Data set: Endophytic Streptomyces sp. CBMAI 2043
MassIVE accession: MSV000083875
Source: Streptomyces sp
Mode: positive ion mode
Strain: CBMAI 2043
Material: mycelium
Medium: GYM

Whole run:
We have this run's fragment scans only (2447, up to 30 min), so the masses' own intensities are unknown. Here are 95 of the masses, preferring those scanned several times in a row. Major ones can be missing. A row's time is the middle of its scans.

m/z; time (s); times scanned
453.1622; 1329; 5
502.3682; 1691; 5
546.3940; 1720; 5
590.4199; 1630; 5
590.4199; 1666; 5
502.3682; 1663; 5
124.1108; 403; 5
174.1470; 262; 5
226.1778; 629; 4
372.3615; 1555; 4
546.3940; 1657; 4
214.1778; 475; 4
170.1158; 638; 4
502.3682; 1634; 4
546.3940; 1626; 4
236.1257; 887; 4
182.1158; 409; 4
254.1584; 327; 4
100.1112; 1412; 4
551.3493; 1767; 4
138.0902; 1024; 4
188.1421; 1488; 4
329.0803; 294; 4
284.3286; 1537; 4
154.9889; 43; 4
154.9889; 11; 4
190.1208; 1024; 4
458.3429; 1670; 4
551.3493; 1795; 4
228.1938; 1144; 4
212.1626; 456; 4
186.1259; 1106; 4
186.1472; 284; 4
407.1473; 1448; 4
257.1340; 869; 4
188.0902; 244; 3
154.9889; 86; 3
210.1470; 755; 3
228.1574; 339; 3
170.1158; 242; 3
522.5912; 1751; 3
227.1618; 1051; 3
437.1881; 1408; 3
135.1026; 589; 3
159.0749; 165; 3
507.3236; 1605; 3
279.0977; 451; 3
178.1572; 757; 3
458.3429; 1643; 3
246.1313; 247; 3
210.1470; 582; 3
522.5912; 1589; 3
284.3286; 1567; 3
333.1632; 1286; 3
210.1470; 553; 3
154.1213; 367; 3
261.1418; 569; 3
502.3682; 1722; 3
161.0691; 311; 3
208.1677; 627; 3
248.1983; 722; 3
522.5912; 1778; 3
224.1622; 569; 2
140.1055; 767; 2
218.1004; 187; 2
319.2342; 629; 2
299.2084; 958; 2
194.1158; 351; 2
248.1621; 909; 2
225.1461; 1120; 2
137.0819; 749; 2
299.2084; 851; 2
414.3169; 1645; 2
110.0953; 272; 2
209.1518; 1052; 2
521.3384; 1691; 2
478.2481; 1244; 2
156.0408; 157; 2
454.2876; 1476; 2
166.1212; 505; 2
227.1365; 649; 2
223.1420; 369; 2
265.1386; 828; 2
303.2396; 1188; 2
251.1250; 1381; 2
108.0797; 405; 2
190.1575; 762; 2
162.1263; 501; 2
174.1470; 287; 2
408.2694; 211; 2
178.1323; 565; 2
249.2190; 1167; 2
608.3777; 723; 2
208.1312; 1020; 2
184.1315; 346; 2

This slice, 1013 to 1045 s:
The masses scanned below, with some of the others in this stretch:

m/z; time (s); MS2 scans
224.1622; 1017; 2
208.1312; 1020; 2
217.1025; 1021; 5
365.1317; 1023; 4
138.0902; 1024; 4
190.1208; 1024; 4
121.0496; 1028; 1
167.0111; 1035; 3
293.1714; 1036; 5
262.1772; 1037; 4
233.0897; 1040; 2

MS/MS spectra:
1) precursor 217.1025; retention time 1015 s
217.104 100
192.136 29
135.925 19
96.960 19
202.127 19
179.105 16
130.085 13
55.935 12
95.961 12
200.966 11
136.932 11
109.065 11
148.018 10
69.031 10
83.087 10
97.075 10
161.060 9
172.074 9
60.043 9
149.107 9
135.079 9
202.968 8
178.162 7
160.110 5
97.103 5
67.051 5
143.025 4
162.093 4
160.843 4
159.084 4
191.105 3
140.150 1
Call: No formula scored well. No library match.

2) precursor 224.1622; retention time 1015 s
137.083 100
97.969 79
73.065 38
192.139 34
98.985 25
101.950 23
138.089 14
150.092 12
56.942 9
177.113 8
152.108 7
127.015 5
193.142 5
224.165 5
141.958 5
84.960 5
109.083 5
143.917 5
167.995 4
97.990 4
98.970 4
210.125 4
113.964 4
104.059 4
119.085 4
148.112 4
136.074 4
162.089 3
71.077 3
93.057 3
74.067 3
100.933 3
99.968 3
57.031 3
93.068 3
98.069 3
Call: Neutral losses: CH4O to 192.139. Ion formula probably C13H22NO2+. This scan alone may not settle the call.

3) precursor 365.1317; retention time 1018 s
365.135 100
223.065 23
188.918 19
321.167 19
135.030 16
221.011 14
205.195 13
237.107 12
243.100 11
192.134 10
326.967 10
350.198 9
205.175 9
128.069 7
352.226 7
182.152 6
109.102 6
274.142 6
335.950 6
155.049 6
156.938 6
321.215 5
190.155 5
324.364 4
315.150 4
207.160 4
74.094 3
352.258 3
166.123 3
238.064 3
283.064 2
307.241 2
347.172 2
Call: Ion formula probably C20H22NaO5+. This scan alone may not settle the call.

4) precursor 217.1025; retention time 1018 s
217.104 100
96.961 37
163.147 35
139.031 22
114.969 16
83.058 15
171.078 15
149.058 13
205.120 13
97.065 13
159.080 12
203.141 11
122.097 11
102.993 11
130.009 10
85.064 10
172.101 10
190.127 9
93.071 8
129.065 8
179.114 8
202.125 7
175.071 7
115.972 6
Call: By mass alone: 122.097 C8H12N+, 97.065 C6H9O+. No formula scored well. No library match.

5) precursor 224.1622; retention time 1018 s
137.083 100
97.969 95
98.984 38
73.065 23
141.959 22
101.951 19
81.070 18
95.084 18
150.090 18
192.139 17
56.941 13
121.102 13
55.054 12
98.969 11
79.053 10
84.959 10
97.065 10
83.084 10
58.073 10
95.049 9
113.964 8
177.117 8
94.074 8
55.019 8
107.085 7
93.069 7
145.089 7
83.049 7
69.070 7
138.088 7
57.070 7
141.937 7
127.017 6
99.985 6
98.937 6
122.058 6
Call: Neutral losses: CH4O to 192.139. Assigned ions: 192.139 C12H18NO+, 81.070 C6H9+, 73.065 C4H9O+. Ion C13H22NO2+, likely [M+H]+ of C13H21NO2; structure open.

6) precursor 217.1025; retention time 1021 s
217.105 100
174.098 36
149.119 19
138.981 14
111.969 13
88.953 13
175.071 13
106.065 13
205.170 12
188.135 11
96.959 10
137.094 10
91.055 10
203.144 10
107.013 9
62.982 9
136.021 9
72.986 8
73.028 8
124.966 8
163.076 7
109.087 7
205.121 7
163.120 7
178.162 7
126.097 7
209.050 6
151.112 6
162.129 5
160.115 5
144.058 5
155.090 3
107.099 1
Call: Neutral losses: HNCO to 174.098. No formula scored well. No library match.

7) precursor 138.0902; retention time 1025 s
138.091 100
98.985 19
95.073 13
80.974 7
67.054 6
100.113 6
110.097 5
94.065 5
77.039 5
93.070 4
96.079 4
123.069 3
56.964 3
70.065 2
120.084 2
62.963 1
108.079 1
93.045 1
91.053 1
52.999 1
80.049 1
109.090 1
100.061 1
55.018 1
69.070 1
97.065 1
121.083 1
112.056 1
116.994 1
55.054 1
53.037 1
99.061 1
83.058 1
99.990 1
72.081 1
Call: Neutral losses: CO to 110.097, CH3NO to 93.070. Assigned ions: 110.097 C7H12N+, 94.065 C6H8N+, 93.070 C7H9+, 77.039 C6H5+, 70.065 C4H8N+, 67.054 C5H7+. The ion is C8H12NO+.

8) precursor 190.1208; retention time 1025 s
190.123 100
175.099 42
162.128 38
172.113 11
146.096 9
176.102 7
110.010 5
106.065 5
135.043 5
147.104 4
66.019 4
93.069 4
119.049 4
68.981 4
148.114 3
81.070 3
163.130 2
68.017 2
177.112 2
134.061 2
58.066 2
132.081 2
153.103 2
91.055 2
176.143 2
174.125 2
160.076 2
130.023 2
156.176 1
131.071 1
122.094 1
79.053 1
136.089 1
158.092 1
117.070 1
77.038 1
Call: Neutral losses: H2O to 172.113, CO to 162.128. Assigned product ions: 172.113 C12H14N+, 162.128 C11H16N+, 146.096 C10H12N+, 106.065 C7H8N+. Ion C12H16NO+, likely [M+H]+ of C12H15NO; structure open.

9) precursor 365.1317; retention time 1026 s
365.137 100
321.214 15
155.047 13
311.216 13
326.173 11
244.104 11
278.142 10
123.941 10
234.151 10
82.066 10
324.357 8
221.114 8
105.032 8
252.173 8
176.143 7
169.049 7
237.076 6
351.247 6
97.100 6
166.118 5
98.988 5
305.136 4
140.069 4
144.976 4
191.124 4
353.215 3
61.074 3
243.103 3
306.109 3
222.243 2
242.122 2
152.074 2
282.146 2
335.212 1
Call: Ion formula probably C20H22NaO5+. This scan alone may not settle the call.

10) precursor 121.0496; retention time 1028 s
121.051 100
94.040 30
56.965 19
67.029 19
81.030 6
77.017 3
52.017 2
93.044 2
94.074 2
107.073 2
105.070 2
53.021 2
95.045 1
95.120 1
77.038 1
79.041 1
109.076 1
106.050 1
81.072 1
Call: Neutral losses: HCN to 94.040. Assigned ions: 94.040 C4H4N3+, 67.029 C3H3N2+. [M+H]+ of C5H4N4; best candidate, uncertain: Purine, c1ncc2nc[nH]c2n1.
Structure candidates for C5H4N4 [M+H]+, most likely first:
0.69 Purine, c1ncc2nc[nH]c2n1
0.03 2,4,7,8-tetrazabicyclo[4.2.1]nona-1(8),2,4,6(9)-tetraene, C1=NC=Nc2cc1[nH]n2
0.28 not listed

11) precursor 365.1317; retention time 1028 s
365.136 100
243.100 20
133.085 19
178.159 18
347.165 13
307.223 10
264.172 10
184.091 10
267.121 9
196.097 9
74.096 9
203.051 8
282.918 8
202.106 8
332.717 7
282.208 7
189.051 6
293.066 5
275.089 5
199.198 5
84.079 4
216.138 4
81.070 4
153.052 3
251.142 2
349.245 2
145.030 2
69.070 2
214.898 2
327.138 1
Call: By mass alone: 81.070 C6H9+, 74.096 C4H12N+, 69.070 C5H9+. No formula scored well. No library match.

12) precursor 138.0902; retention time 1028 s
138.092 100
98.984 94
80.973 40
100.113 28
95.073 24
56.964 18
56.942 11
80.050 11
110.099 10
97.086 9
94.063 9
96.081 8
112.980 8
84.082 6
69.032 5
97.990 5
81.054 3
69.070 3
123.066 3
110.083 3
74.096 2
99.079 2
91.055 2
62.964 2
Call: Fragment formulas: 96.081 C6H10N+, 80.050 C5H6N+. The ion is C8H12NO+. Some main peaks are unassigned, so the spectrum may be mixed.

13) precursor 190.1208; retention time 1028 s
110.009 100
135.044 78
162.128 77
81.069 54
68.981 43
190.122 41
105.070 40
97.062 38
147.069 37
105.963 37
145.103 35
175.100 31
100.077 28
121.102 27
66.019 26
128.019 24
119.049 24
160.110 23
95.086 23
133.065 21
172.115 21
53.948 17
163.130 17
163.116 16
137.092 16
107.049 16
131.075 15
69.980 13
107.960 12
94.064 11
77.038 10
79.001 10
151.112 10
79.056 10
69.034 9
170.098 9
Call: Neutral losses: CO to 162.128. Fragments: 162.128 C11H16N+, 105.070 C8H9+, 100.077 C5H10NO+. Ion formula probably C12H16NO+.

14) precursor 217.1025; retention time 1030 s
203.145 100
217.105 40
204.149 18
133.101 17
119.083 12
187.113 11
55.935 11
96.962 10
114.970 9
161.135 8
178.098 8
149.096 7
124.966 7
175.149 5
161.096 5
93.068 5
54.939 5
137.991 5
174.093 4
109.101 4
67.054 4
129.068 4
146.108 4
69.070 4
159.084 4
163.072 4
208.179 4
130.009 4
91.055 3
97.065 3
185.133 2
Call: No formula scored well. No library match.

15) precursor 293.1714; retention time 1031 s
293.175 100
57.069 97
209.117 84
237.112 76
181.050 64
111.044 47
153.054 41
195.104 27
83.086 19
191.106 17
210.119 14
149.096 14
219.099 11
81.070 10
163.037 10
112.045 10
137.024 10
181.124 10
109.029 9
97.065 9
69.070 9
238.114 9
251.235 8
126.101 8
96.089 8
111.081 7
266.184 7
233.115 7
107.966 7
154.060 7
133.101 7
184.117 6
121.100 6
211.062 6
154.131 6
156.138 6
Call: Neutral losses: C4H8 to 237.112. Ranked ion formulas (unconfirmed): C17H25O4+, score 0.53. Top candidate: [M+H]+ of C17H24O4. If C17H25O4+: fragments: 209.117 C12H17O3+, 57.069 C4H9+. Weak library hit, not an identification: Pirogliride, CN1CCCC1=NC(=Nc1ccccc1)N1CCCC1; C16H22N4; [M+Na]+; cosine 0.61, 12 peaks.

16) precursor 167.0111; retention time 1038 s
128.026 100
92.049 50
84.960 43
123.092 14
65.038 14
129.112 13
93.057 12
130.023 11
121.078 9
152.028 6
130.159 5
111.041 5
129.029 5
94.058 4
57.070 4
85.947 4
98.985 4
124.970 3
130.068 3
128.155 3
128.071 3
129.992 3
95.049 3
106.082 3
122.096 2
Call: By mass alone: 92.049 C6H6N+. No formula scored well. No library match.

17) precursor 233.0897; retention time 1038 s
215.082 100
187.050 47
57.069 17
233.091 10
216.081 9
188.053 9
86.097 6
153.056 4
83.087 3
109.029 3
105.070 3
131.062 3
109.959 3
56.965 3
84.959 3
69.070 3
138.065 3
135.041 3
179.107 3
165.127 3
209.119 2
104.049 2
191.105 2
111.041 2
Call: Neutral losses: H2O to 215.082, C2H6O to 187.050. [M+H]+ of C12H12N2O3; best candidate, uncertain: nalidixic acid, CCn1cc(C(=O)O)c(=O)c2ccc(C)nc21. This scan alone may not settle the call.
Structure candidates for C12H12N2O3 [M+H]+, most likely first:
0.53 nalidixic acid, CCn1cc(C(=O)O)c(=O)c2ccc(C)nc21
0.47 not listed

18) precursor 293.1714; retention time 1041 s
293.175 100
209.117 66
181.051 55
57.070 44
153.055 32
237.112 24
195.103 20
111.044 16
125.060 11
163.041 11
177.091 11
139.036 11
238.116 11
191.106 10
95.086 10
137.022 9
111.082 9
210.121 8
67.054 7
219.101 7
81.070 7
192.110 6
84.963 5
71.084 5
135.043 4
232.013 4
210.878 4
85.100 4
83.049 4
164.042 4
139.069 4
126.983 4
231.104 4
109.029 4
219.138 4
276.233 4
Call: Neutral losses: C4H8 to 237.112. By mass alone: 125.060 C7H9O2+, 111.044 C6H7O2+, 95.086 C7H11+, 67.054 C5H7+, 57.070 C4H9+. Ranked ion formulas (unconfirmed): C17H25O4+, score 0.32. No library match.

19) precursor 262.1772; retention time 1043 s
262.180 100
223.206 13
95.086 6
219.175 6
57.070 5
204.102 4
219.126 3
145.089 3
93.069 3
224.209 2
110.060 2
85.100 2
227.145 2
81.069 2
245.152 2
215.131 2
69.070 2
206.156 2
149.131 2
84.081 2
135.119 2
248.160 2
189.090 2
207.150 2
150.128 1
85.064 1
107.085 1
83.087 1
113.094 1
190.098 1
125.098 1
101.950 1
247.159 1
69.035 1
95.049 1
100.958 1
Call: Neutral losses: HNCO to 219.175. Fragments: 219.175 C15H23O+, 204.102 C12H14NO2+, 110.060 C6H8NO+, 95.086 C7H11+, 93.069 C7H9+, 57.070 C4H9+. Ion formula probably C16H24NO2+.

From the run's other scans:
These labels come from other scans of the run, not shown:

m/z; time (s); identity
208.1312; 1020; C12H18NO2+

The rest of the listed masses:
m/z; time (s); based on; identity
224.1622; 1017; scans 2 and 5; probably C13H21NO2 [M+H]+
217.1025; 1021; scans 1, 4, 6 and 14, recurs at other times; unknown (perhaps background, or a peak's tail)
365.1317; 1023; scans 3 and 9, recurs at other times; tentatively C20H22NaO5+ (perhaps background, or a peak's tail)
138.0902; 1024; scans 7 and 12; C8H12NO+
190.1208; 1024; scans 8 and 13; probably C12H15NO [M+H]+
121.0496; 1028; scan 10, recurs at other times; tentatively Purine, C5H4N4 [M+H]+ (perhaps background, or a peak's tail)
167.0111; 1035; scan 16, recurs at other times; unknown (perhaps background, or a peak's tail)
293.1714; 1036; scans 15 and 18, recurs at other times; unknown (perhaps background, or a peak's tail)
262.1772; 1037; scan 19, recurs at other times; tentatively C16H24NO2+ (perhaps background, or a peak's tail)
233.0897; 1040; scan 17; tentatively nalidixic acid, C12H12N2O3 [M+H]+